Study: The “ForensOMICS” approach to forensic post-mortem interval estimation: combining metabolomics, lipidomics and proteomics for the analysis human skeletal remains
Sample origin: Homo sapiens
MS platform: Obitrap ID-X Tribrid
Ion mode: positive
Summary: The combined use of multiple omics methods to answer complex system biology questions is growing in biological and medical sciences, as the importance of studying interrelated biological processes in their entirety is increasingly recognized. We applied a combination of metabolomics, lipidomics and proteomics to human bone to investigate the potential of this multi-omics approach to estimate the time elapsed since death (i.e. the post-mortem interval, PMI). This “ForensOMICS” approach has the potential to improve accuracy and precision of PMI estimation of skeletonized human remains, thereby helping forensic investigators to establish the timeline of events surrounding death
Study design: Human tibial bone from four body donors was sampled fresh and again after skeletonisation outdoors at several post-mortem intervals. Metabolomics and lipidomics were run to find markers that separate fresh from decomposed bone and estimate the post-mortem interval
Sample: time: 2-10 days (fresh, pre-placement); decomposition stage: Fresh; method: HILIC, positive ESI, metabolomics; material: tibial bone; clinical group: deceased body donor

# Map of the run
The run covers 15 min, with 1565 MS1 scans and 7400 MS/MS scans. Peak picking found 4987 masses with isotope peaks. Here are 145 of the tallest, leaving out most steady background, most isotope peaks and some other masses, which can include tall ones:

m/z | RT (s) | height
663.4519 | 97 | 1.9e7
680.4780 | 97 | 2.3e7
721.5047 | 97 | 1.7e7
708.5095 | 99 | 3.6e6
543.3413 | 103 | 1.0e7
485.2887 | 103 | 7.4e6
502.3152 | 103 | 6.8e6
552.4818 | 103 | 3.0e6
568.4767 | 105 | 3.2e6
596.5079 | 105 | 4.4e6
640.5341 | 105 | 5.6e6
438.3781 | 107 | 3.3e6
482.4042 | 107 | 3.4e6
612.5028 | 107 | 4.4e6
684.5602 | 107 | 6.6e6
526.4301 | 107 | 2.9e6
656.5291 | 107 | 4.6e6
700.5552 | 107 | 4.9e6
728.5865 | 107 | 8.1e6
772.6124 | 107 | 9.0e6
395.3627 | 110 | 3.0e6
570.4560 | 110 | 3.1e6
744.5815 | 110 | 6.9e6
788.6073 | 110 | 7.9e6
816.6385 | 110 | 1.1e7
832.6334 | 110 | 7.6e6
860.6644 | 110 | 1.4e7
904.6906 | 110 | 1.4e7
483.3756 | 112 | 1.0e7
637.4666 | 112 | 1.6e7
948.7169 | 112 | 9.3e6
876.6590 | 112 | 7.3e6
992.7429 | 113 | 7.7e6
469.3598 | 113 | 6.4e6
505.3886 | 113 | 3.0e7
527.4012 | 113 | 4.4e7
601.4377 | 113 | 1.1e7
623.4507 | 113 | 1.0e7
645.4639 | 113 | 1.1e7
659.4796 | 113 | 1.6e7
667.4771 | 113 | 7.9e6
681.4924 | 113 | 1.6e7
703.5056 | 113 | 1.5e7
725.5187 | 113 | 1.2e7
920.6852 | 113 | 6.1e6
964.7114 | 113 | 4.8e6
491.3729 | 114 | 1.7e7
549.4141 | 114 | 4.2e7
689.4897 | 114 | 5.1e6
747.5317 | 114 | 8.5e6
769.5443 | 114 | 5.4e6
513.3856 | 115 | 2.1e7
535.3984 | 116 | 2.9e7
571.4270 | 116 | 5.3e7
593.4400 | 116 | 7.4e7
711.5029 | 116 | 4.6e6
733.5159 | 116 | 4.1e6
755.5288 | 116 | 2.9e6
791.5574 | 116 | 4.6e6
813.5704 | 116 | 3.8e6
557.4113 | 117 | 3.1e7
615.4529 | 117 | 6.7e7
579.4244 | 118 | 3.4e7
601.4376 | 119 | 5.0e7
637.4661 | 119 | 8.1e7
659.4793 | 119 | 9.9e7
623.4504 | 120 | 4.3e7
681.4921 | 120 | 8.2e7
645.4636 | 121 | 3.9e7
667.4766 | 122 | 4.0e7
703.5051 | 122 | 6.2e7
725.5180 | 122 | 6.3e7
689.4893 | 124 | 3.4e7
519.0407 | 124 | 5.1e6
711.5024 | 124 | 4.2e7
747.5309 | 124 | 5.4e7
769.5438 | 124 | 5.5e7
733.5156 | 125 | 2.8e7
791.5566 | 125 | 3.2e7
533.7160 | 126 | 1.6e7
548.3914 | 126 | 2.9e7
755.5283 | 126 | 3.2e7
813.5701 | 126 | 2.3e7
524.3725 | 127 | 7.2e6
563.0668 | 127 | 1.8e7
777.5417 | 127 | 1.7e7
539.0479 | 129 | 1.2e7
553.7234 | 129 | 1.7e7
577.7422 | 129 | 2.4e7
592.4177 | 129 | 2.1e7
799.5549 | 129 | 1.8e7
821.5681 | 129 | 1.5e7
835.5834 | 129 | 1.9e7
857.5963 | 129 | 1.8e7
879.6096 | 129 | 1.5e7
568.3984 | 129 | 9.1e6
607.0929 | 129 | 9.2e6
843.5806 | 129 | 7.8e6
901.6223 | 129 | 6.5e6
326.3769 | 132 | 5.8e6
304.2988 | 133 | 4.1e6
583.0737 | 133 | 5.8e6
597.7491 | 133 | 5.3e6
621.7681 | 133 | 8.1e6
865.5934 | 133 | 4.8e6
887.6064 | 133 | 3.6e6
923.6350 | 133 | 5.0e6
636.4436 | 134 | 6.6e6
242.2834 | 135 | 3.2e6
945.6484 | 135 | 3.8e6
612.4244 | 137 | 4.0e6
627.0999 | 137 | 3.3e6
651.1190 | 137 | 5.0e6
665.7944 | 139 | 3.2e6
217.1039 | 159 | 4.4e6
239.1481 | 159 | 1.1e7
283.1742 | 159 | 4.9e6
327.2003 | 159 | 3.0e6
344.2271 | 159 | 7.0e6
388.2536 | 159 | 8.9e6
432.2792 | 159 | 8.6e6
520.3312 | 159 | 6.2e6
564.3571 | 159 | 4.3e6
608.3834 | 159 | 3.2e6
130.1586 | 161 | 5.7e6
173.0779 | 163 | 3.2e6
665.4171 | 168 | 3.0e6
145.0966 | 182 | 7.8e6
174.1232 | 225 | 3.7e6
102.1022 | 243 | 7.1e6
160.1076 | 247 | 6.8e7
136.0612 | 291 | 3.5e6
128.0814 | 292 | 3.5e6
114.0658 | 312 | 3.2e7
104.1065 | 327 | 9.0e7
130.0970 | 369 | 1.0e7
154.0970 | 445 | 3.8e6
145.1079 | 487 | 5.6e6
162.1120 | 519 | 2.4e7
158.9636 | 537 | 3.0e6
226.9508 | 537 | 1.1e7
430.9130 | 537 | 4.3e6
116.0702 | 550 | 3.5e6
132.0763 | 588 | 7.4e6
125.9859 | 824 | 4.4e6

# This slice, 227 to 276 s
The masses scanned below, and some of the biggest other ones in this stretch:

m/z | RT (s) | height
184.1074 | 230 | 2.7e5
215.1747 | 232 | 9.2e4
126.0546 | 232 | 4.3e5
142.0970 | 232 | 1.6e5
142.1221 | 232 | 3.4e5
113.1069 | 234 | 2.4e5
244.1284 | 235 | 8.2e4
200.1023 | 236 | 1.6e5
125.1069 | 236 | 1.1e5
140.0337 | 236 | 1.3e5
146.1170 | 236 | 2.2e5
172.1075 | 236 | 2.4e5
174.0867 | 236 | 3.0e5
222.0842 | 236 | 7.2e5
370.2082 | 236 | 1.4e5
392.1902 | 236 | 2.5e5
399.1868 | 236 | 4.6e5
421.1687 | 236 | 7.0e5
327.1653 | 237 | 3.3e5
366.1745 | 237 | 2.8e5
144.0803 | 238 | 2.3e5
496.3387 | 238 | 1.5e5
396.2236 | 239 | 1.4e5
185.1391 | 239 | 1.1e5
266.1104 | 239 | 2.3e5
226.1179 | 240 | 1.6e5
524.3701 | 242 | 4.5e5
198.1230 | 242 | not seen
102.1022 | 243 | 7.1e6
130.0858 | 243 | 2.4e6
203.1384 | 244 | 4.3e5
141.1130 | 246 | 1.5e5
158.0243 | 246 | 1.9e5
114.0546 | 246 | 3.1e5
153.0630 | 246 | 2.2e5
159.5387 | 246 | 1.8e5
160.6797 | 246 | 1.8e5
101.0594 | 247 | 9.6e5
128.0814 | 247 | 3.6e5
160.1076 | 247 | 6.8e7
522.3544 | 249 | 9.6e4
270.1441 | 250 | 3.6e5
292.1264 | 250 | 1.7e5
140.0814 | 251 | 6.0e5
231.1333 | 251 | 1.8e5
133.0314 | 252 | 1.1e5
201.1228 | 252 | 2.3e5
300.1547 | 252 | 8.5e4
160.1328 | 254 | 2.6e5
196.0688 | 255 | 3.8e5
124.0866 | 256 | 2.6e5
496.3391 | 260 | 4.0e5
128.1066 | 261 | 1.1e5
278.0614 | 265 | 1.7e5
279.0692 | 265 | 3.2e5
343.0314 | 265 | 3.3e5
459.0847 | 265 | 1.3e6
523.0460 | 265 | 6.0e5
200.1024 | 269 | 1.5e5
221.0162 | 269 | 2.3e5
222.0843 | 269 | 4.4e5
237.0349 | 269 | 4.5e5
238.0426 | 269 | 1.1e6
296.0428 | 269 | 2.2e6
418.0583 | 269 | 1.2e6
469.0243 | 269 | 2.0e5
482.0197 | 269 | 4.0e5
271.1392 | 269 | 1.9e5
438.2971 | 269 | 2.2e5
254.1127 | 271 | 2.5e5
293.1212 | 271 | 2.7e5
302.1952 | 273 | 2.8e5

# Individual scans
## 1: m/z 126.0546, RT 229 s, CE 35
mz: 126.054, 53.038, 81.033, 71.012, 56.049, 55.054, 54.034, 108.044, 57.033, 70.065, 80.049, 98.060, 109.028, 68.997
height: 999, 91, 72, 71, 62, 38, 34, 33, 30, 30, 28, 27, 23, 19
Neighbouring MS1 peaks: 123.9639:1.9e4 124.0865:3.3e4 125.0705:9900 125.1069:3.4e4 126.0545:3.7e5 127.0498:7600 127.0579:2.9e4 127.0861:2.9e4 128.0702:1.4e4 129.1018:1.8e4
Ion C6H8NO2+, likely [M+H]+ of C6H7NO2; structure open.
Fragment ions: 53.038 C4H5+ (loss of C2H3NO2); 54.034 C3H4N+ (loss of C3H4O2); 55.054 C4H7+ (loss of C2HNO2); 56.049 C3H6N+ (loss of C3H2O2); 57.033 C3H5O+ (loss of C3H3NO); 68.997 C3HO2+ (loss of C3H7N); 70.065 C4H8N+ (loss of C2O2); 71.012 C3H3O2+ (loss of C3H5N); 80.049 C5H6N+ (loss of CH2O2); 81.033 C5H5O+ (loss of CH3NO); 98.060 C5H8NO+ (loss of CO); 108.044 C6H6NO+ (loss of H2O); 109.028 C6H5O2+ (loss of NH3); 126.054 C6H8NO2+ precursor
Candidates for C6H7NO2 [M+H]+, with the chance of each: 2-methyl-4H-1,4-oxazepin-5-one, CC1=CNC(=O)C=CO1: 6%; Cc1occc(=O)c1N (in silico): 4%; Cc1c(N)occc1=O (in silico): 3%; none of these: 87%

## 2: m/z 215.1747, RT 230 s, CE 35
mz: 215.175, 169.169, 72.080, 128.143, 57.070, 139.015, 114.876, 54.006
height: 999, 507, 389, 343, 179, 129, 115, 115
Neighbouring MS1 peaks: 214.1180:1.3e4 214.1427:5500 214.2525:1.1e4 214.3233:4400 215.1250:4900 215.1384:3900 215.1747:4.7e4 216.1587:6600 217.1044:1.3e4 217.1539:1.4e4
Ion C11H23N2O2+, likely [M+H]+ of C11H22N2O2; structure open.
Fragment ions: 57.070 C4H9+ (loss of C7H14N2O2); 72.080 C4H10N+ (loss of C7H13NO2); 128.143 C8H18N+ (loss of C3H5NO2); 169.169 C10H21N2+ (loss of CH2O2); 215.175 C11H23N2O2+ precursor
Candidates for C11H22N2O2 [M+H]+, with the chance of each: CCCCN(CCCC)N=C(C)C(=O)O (in silico): 18%; 2-[(dibutylamino)methylideneamino]acetic acid, CCCCN(C=NCC(=O)O)CCCC: 5%; 2-(octylhydrazinylidene)propanoic acid, CCCCCCCCNN=C(C)C(=O)O: 5%; 2-(2-ethylhexylhydrazinylidene)propanoic acid, CCCCC(CC)CNN=C(C)C(=O)O: 4%; none of these: 68%

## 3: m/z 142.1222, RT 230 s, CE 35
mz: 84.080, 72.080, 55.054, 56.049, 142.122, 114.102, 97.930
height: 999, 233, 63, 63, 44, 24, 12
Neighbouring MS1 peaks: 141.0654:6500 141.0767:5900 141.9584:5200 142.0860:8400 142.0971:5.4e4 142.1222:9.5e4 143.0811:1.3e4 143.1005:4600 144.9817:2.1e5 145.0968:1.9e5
Ion formula C8H16NO+; adduct and structure open.
Fragment ions: 55.054 C4H7+ (loss of C4H9NO); 56.049 C3H6N+ (loss of C5H10O); 72.080 C4H10N+ (loss of C4H6O); 84.080 C5H10N+ (loss of C3H6O); 142.122 C8H16NO+ precursor

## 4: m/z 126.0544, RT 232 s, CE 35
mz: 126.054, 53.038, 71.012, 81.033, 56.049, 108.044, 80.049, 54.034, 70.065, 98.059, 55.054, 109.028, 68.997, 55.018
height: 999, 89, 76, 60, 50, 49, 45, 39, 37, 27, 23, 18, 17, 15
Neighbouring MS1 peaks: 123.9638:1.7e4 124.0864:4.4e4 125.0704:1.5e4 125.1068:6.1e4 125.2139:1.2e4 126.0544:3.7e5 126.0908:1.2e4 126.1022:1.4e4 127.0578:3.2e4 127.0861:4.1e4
Ion formula C6H8NO2+; adduct and structure open. May be an in-source fragment.
Fragment ions: 53.038 C4H5+ (loss of C2H3NO2); 54.034 C3H4N+ (loss of C3H4O2); 55.018 C3H3O+ (loss of C3H5NO); 55.054 C4H7+ (loss of C2HNO2); 56.049 C3H6N+ (loss of C3H2O2); 68.997 C3HO2+ (loss of C3H7N); 70.065 C4H8N+ (loss of C2O2); 71.012 C3H3O2+ (loss of C3H5N); 80.049 C5H6N+ (loss of CH2O2); 81.033 C5H5O+ (loss of CH3NO); 98.059 C5H8NO+ (loss of CO); 108.044 C6H6NO+ (loss of H2O); 109.028 C6H5O2+ (loss of NH3); 126.054 C6H8NO2+ precursor

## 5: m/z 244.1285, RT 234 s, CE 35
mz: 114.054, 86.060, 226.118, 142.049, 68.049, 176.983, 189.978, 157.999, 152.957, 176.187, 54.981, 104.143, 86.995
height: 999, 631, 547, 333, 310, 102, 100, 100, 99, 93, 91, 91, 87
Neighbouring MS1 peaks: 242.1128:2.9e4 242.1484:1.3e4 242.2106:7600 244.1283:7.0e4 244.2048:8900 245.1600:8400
Ion formula C10H18N3O4+; adduct and structure open. Likely class: Carboxylic acids and derivatives.
Fragment ions: 68.049 C4H6N+ (loss of C6H12N2O4); 86.060 C4H8NO+ (loss of C6H10N2O3); 114.054 C5H8NO2+ (loss of C5H10N2O2); 142.049 C6H8NO3+ (loss of C4H10N2O); 226.118 C10H16N3O3+ (loss of H2O)

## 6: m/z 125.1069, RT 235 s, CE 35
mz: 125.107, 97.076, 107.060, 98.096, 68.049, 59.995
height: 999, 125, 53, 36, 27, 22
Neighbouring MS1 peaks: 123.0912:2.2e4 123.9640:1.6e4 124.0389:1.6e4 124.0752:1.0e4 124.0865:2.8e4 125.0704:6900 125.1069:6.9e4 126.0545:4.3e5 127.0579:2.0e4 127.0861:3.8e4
Ion formula C7H13N2+; adduct and structure open.
Fragment ions: 68.049 C4H6N+ (loss of C3H7N); 97.076 C5H9N2+ (loss of C2H4); 98.096 C6H12N+ (loss of HCN); 125.107 C7H13N2+ precursor

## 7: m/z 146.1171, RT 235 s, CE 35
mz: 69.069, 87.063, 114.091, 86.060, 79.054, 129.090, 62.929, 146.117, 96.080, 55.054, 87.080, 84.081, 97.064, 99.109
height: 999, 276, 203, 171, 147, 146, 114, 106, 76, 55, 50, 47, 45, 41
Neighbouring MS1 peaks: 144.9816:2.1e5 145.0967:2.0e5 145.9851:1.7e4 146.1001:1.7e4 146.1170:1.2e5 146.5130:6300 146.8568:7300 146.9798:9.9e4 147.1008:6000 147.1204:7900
Ion formula C7H16NO2+; adduct and structure open.
Fragment ions: 55.054 C4H7+ (loss of C3H9NO2); 69.069 C5H9+ (loss of C2H7NO2); 79.054 C6H7+; 84.081 C5H10N+ (loss of C2H6O2); 86.060 C4H8NO+ (loss of C3H8O); 87.080 C5H11O+ (loss of C2H5NO); 96.080 C6H10N+; 97.064 C6H9O+; 114.091 C6H12NO+ (loss of CH4O); 129.090 C7H13O2+ (loss of NH3); 146.117 C7H16NO2+ precursor

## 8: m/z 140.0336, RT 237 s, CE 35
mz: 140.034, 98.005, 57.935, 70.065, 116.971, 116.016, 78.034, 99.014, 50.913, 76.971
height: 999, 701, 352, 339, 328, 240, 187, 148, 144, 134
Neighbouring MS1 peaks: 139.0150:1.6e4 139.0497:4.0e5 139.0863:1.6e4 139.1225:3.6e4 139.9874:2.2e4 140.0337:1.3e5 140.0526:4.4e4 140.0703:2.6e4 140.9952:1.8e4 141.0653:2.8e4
Best ion formula, uncertain: C6H6NO3+.

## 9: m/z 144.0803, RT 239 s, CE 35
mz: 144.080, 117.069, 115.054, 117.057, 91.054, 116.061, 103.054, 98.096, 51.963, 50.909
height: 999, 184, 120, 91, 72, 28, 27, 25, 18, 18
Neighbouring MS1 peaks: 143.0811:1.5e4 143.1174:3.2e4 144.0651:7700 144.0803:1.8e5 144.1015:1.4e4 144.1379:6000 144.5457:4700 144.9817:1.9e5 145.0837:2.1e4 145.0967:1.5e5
Ion formula C10H10N+; adduct and structure open.
Fragment ions: 91.054 C7H7+ (loss of C3H3N); 103.054 C8H7+ (loss of C2H3N); 115.054 C9H7+ (loss of CH3N); 116.061 C9H8+•; 117.057 C8H7N+•; 117.069 C9H9+ (loss of HCN); 144.080 C10H10N+ precursor

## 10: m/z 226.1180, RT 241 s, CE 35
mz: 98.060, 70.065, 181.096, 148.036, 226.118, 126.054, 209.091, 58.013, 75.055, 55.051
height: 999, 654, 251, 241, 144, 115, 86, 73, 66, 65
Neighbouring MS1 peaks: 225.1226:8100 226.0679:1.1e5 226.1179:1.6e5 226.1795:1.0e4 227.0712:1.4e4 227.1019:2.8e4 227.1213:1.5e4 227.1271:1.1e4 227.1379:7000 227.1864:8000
Ion C10H16N3O3+, likely [M+H]+ of C10H15N3O3; structure open.
Fragment ions: 70.065 C4H8N+ (loss of C6H8N2O3); 75.055 C2H7N2O+ (loss of C8H9NO2); 98.060 C5H8NO+ (loss of C5H8N2O2); 126.054 C6H8NO2+ (loss of C4H8N2O); 181.096 C9H13N2O2+ (loss of CH3NO); 209.091 C10H13N2O3+ (loss of NH3); 226.118 C10H16N3O3+ precursor

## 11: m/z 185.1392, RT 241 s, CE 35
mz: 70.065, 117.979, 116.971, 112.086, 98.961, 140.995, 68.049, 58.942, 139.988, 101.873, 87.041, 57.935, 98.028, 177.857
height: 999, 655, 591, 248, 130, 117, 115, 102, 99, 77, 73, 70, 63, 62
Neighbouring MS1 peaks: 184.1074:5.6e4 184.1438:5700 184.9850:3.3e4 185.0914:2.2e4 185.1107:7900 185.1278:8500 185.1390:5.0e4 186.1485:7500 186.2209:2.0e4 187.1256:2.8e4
Ion formula C8H17N4O+; adduct and structure open. Another ion of the same compound would help confirm this. Some main peaks are unassigned, so the spectrum may be mixed. The spectrum may be mixed.

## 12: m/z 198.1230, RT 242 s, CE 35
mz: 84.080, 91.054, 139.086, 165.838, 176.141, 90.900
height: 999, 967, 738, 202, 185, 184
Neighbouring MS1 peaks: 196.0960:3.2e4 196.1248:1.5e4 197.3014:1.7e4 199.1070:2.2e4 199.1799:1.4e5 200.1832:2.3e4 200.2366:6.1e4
Ion formula C9H16N3O2+; adduct and structure open.
Fragment ions: 84.080 C5H10N+ (loss of C4H6N2O2); 91.054 C7H7+ (loss of C2H9N3O2); 139.086 C7H11N2O+ (loss of C2H5NO)

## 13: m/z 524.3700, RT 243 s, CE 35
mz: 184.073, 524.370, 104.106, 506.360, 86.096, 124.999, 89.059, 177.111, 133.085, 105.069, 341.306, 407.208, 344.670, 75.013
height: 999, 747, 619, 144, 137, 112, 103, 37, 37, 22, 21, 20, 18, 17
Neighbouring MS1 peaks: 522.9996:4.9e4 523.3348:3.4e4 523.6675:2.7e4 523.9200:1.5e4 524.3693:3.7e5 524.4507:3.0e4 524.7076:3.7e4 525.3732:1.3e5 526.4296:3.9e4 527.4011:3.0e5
Fragments are those of a lysophosphatidylcholine. Mass fits LPC 18:0, C26H54NO7P, as [M+H]+.
Fragment ions: 86.096 C5H12N+; 104.106 C5H14NO+; 124.999 C2H6O4P+; 184.073 C5H15NO4P+; 506.360 C26H53NO6P+ (loss of H2O); 524.370 C26H55NO7P+ precursor

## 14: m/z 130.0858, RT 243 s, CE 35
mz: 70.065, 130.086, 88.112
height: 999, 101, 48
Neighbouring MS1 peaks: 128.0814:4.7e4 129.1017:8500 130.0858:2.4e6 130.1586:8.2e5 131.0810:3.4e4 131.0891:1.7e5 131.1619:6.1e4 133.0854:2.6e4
Ion formula C6H12NO2+; adduct and structure open.
Fragment ions: 70.065 C4H8N+ (loss of C2H4O2); 130.086 C6H12NO2+ precursor
Candidates for C6H11NO2 [M+H]+, with the chance of each: O=C(O)CC1CCCN1: 26%; Methyl D-prolinate, COC(=O)C1CCCN1: 5%; none of these: 69%

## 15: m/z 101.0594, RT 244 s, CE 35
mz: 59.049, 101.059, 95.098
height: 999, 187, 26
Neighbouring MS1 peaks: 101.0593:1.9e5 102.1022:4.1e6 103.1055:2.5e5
Ion formula C5H9O2+; adduct and structure open. May be an in-source fragment.
Fragment ions: 59.049 C3H7O+ (loss of C2H2O); 101.059 C5H9O2+ precursor

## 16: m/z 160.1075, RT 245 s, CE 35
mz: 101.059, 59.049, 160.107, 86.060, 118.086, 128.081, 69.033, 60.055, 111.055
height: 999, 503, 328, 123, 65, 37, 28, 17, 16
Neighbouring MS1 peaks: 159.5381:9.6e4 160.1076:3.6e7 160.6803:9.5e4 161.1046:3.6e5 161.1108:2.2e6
Ion formula C6H14N3O2+; adduct and structure open.
Fragment ions: 59.049 C3H7O+ (loss of C3H7N3O); 86.060 C4H8NO+ (loss of C2H6N2O); 101.059 C5H9O2+ (loss of CH5N3); 118.086 C5H12NO2+ (loss of CH2N2); 160.107 C6H14N3O2+ precursor

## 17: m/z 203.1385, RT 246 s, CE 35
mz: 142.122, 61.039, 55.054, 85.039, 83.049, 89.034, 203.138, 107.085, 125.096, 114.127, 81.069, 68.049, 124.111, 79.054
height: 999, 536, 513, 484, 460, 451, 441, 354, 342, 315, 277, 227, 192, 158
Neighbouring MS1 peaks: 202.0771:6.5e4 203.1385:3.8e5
Ion C9H19N2O3+, likely [M+H]+ of C9H18N2O3; structure open.
Fragment ions: 55.054 C4H7+ (loss of C5H12N2O3); 68.049 C4H6N+ (loss of C5H13NO3); 79.054 C6H7+; 81.069 C6H9+ (loss of C3H10N2O3); 83.049 C5H7O+ (loss of C4H12N2O2); 85.039 C3H5N2O+ (loss of C6H14O2); 89.034 C2H5N2O2+ (loss of C7H14O); 107.085 C8H11+; 114.127 C7H16N+ (loss of C2H3NO3); 124.111 C8H14N+ (loss of CH5NO3); 125.096 C8H13O+ (loss of CH6N2O2); 142.122 C8H16NO+ (loss of CH3NO2); 203.138 C9H19N2O3+ precursor

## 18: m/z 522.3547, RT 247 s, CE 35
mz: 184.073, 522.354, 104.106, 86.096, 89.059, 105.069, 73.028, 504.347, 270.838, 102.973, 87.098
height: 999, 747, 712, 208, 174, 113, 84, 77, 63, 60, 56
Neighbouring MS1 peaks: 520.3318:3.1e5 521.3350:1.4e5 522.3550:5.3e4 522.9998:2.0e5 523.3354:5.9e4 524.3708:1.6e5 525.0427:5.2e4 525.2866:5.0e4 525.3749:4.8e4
Ion formula C26H53NO7P+; adduct and structure open.
Fragment ions: 73.028 C3H5O2+; 86.096 C5H12N+; 104.106 C5H14NO+; 105.069 C8H9+; 184.073 C5H15NO4P+; 522.354 C26H53NO7P+ precursor

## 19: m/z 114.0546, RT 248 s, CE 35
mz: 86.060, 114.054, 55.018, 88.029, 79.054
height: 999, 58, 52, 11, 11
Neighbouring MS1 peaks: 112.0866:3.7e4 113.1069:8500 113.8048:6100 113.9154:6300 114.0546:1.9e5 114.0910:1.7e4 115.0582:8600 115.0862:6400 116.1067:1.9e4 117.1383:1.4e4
Ion formula C5H8NO2+; adduct and structure open.
Fragment ions: 55.018 C3H3O+ (loss of C2H5NO); 86.060 C4H8NO+ (loss of CO); 114.054 C5H8NO2+ precursor
Candidates, with the chance of each: 5-aminolevulinic acid, NCC(=O)CCC(=O)O as [M+H-H2O]+: 22%; N=C1CCCC(=O)O1 as [M+H]+ (in silico): 8%; Glutarimide, O=C1CCCC(=O)N1 as [M+H]+: 7%; none of these: 63%

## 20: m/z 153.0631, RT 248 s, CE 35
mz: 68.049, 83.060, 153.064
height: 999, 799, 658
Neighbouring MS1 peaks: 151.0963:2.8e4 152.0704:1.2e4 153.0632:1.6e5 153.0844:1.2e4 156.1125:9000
Ion formula C5H10N2NaO2+; adduct and structure open. Another ion of the same compound would help confirm this.
Fragment ions: 68.049 C4H6N+ (loss of CH4NNaO2); 83.060 C4H7N2+ (loss of CH3NaO2); 153.064 C5H10N2NaO2+ precursor

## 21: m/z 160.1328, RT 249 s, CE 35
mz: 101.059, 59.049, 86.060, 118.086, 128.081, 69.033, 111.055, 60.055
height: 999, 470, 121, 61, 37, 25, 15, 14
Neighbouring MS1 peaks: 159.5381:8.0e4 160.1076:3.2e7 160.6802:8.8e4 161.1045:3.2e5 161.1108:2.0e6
Ion formula C8H18NO2+; adduct and structure open.
Fragment ions: 59.049 C3H7O+ (loss of C5H11NO); 86.060 C4H8NO+ (loss of C4H10O); 101.059 C5H9O2+ (loss of C3H9N); 118.086 C5H12NO2+ (loss of C3H6)

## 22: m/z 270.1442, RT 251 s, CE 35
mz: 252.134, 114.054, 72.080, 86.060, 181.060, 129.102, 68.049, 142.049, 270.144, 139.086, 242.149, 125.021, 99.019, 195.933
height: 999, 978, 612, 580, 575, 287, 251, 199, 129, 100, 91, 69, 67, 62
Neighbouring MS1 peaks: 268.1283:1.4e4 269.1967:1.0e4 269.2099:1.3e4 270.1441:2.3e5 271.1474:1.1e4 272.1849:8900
Ion C12H20N3O4+, likely [M+H]+ of C12H19N3O4; structure open.
Fragment ions: 68.049 C4H6N+; 72.080 C4H10N+ (loss of C8H10N2O4); 86.060 C4H8NO+ (loss of C8H12N2O3); 99.019 C3H3N2O2+ (loss of C9H17NO2); 114.054 C5H8NO2+ (loss of C7H12N2O2); 129.102 C6H13N2O+ (loss of C6H7NO3); 139.086 C7H11N2O+ (loss of C5H9NO3); 142.049 C6H8NO3+ (loss of C6H12N2O); 181.060 C8H9N2O3+ (loss of C4H11NO); 242.149 C11H20N3O3+ (loss of CO); 252.134 C12H18N3O3+ (loss of H2O); 270.144 C12H20N3O4+ precursor

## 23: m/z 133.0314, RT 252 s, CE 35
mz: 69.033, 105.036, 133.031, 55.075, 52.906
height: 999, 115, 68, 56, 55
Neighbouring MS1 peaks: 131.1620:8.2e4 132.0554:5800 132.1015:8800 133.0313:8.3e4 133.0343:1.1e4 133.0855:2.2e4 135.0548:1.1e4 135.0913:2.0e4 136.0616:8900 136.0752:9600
Ion formula C5H9O2S+; adduct and structure open.
Fragment ions: 69.033 C4H5O+ (loss of CH4OS); 105.036 C4H9OS+ (loss of CO); 133.031 C5H9O2S+ precursor

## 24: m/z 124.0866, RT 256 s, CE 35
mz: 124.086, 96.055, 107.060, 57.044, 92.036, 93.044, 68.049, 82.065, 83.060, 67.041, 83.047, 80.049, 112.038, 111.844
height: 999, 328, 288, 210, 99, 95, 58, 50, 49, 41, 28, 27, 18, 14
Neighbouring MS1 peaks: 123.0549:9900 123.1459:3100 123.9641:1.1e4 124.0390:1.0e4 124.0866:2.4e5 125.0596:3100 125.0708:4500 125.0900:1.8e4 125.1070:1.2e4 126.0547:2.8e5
Ion formula C6H10N3+; adduct and structure open.
Fragment ions: 57.044 C2H5N2+ (loss of C4H5N); 68.049 C4H6N+ (loss of C2H4N2); 80.049 C5H6N+ (loss of CH4N2); 82.065 C5H8N+ (loss of CH2N2); 83.060 C4H7N2+ (loss of C2H3N); 92.036 C5H4N2+•; 93.044 C5H5N2+ (loss of CH5N); 96.055 C4H6N3+ (loss of C2H4); 107.060 C6H7N2+ (loss of NH3); 124.086 C6H10N3+ precursor

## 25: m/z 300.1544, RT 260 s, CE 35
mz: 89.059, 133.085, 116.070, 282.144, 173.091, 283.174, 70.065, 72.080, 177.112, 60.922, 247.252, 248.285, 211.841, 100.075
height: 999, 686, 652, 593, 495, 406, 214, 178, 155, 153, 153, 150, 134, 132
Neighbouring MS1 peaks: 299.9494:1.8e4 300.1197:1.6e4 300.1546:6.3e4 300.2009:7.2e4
Ion C13H22N3O5+, likely [M+H]+ of C13H21N3O5; structure open. Likely class: Carboxylic acids and derivatives.
Fragment ions: 70.065 C4H8N+; 72.080 C4H10N+; 89.059 C4H9O2+; 100.075 C5H10NO+; 116.070 C5H10NO2+ (loss of C8H12N2O3); 133.085 C6H13O3+ (loss of C7H9N3O2); 173.091 C7H13N2O3+ (loss of C6H9NO2); 177.112 C8H17O4+ (loss of C5H5N3O); 282.144 C13H20N3O4+ (loss of H2O)
Candidates for C13H21N3O5 [M+H]+, with the chance of each: CC(C)C(NC=O)C(=O)NCC(=O)N1CCCC1C(=O)O (in silico): 17%; none of these: 83%

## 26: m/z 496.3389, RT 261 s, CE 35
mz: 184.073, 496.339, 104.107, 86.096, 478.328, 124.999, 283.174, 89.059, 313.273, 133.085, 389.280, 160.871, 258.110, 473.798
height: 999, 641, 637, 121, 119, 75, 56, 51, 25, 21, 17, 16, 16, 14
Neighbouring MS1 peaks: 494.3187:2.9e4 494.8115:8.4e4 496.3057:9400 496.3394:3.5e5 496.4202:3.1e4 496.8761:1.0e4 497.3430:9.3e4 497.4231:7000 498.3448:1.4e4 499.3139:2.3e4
LPC 16:0, C24H50NO7P, [M+H]+; lysophosphatidylcholine by its class-specific fragments.
Fragment ions: 86.096 C5H12N+; 104.107 C5H14NO+; 124.999 C2H6O4P+; 184.073 C5H15NO4P+; 478.328 C24H49NO6P+ (loss of H2O); 496.339 C24H51NO7P+ precursor

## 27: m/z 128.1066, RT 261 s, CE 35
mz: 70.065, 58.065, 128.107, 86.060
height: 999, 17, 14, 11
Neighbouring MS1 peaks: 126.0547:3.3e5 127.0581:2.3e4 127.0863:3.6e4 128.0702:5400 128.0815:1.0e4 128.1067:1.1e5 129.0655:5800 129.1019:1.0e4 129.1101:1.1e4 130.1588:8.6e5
Ion C7H14NO+, likely [M+H]+ of C7H13NO; structure open.
Fragment ions: 70.065 C4H8N+ (loss of C3H6O); 128.107 C7H14NO+ precursor

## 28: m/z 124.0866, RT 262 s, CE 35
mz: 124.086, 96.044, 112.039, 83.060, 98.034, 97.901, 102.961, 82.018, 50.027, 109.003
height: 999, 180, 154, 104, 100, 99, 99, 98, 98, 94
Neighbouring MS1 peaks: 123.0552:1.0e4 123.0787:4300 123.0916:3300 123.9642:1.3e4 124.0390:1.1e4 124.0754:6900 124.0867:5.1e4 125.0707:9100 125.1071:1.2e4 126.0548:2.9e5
Ion formula C6H10N3+; adduct and structure open. A better scan would help confirm this.

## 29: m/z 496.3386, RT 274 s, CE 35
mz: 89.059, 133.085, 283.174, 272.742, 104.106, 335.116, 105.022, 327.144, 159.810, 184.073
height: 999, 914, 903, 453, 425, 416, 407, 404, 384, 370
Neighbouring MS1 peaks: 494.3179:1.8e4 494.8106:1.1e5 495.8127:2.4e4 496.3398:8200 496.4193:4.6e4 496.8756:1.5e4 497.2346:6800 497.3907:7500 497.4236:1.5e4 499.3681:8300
Ion formula C24H51NO7P+; adduct and structure open. The spectrum may be mixed.

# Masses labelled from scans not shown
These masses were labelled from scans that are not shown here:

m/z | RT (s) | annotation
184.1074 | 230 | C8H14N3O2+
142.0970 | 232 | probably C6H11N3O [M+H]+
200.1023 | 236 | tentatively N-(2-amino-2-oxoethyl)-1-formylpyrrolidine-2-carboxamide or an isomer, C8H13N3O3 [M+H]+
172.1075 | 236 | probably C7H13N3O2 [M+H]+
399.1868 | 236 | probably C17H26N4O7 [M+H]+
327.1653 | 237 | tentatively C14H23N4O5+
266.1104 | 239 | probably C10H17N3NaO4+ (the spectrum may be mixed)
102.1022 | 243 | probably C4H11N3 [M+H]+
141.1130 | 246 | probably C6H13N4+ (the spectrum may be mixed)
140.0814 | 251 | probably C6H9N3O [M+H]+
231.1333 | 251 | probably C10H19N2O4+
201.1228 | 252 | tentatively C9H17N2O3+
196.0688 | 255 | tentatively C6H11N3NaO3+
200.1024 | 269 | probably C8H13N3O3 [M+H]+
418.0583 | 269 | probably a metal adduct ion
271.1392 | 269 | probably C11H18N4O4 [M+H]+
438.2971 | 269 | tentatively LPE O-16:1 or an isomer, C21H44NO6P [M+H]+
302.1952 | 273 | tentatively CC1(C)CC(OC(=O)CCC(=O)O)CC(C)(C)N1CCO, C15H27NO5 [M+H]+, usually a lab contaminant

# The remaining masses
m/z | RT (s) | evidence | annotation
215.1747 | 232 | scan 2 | probably C11H22N2O2 [M+H]+
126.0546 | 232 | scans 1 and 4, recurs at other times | probably C6H7NO2 [M+H]+ (perhaps background, or a peak's tail)
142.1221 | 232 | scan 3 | C8H16NO+
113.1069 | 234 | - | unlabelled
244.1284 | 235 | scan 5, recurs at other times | C10H18N3O4+ (perhaps background, or a peak's tail)
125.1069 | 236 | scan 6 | C7H13N2+
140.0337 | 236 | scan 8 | tentatively C6H6NO3+
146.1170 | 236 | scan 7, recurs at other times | C7H16NO2+ (perhaps background, or a peak's tail)
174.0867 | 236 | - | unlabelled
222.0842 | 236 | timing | probably [M+Na]+ of the molecule that gives 200.1023 (C8H13N3O3)
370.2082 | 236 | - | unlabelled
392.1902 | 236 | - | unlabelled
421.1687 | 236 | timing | probably [M+Na]+ of the molecule that gives 399.1868 (C17H26N4O7)
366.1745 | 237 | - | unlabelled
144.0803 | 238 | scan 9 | C10H10N+
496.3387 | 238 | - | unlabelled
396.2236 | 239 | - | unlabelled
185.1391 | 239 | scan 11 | probably C8H17N4O+ (the spectrum may be mixed)
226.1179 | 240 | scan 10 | probably C10H15N3O3 [M+H]+
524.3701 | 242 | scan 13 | LPC 18:0, C26H54NO7P [M+H]+
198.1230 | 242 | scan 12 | C9H16N3O2+ (not in the survey scan, so doubtful)
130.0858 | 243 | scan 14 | C6H12NO2+
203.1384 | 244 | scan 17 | probably C9H18N2O3 [M+H]+
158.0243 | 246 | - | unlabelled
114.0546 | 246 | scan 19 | C5H8NO2+
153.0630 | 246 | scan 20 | probably C5H10N2NaO2+
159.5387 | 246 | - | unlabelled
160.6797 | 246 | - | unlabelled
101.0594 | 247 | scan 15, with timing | C5H9O2+, probably an in-source fragment of the molecule that gives 160.1076 (C6H14N3O2+)
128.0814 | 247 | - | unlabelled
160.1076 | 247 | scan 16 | C6H14N3O2+
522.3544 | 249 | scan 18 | C26H53NO7P+
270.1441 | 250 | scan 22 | probably C12H19N3O4 [M+H]+
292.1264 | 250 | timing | probably [M+Na]+ of the molecule that gives 270.1441 (C12H19N3O4)
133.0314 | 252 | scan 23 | C5H9O2S+
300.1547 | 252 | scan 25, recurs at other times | probably C13H21N3O5 [M+H]+ (perhaps background, or a peak's tail)
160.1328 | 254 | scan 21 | C8H18NO2+
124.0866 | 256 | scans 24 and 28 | C6H10N3+
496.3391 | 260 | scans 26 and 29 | LPC 16:0, C24H50NO7P [M+H]+
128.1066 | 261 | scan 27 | probably C7H13NO [M+H]+
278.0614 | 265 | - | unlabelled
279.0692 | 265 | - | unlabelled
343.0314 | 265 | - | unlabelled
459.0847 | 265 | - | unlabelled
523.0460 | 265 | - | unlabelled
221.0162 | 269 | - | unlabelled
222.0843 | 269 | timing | probably [M+Na]+ of the molecule that gives 200.1024 (C8H13N3O3)
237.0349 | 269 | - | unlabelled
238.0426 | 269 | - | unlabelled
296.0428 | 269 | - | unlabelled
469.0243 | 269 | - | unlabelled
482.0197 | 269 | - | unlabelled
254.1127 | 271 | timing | probably [M+H-NH3]+ of the molecule that gives 271.1392 (C11H18N4O4)
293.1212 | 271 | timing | probably [M+Na]+ of the molecule that gives 271.1392 (C11H18N4O4)

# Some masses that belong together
- At 236 s, 2 masses probably come from one molecule, tentatively N-(2-amino-2-oxoethyl)-1-formylpyrrolidine-2-carboxamide or an isomer (C8H13N3O3): 200.1023 [M+H]+ and 222.0842 [M+Na]+.
- At 236 s, 2 masses probably come from one molecule, C17H26N4O7: 399.1868 [M+H]+ and 421.1687 [M+Na]+.
- At 250 s, 2 masses probably come from one molecule, C12H19N3O4: 270.1441 [M+H]+ and 292.1264 [M+Na]+.
- At 269 s, 2 masses probably come from one molecule, C8H13N3O3: 200.1024 [M+H]+ and 222.0843 [M+Na]+.
- At 269 s, 3 masses probably come from one molecule, C11H18N4O4: 271.1392 [M+H]+, 293.1212 [M+Na]+ and 254.1127 [M+H-NH3]+.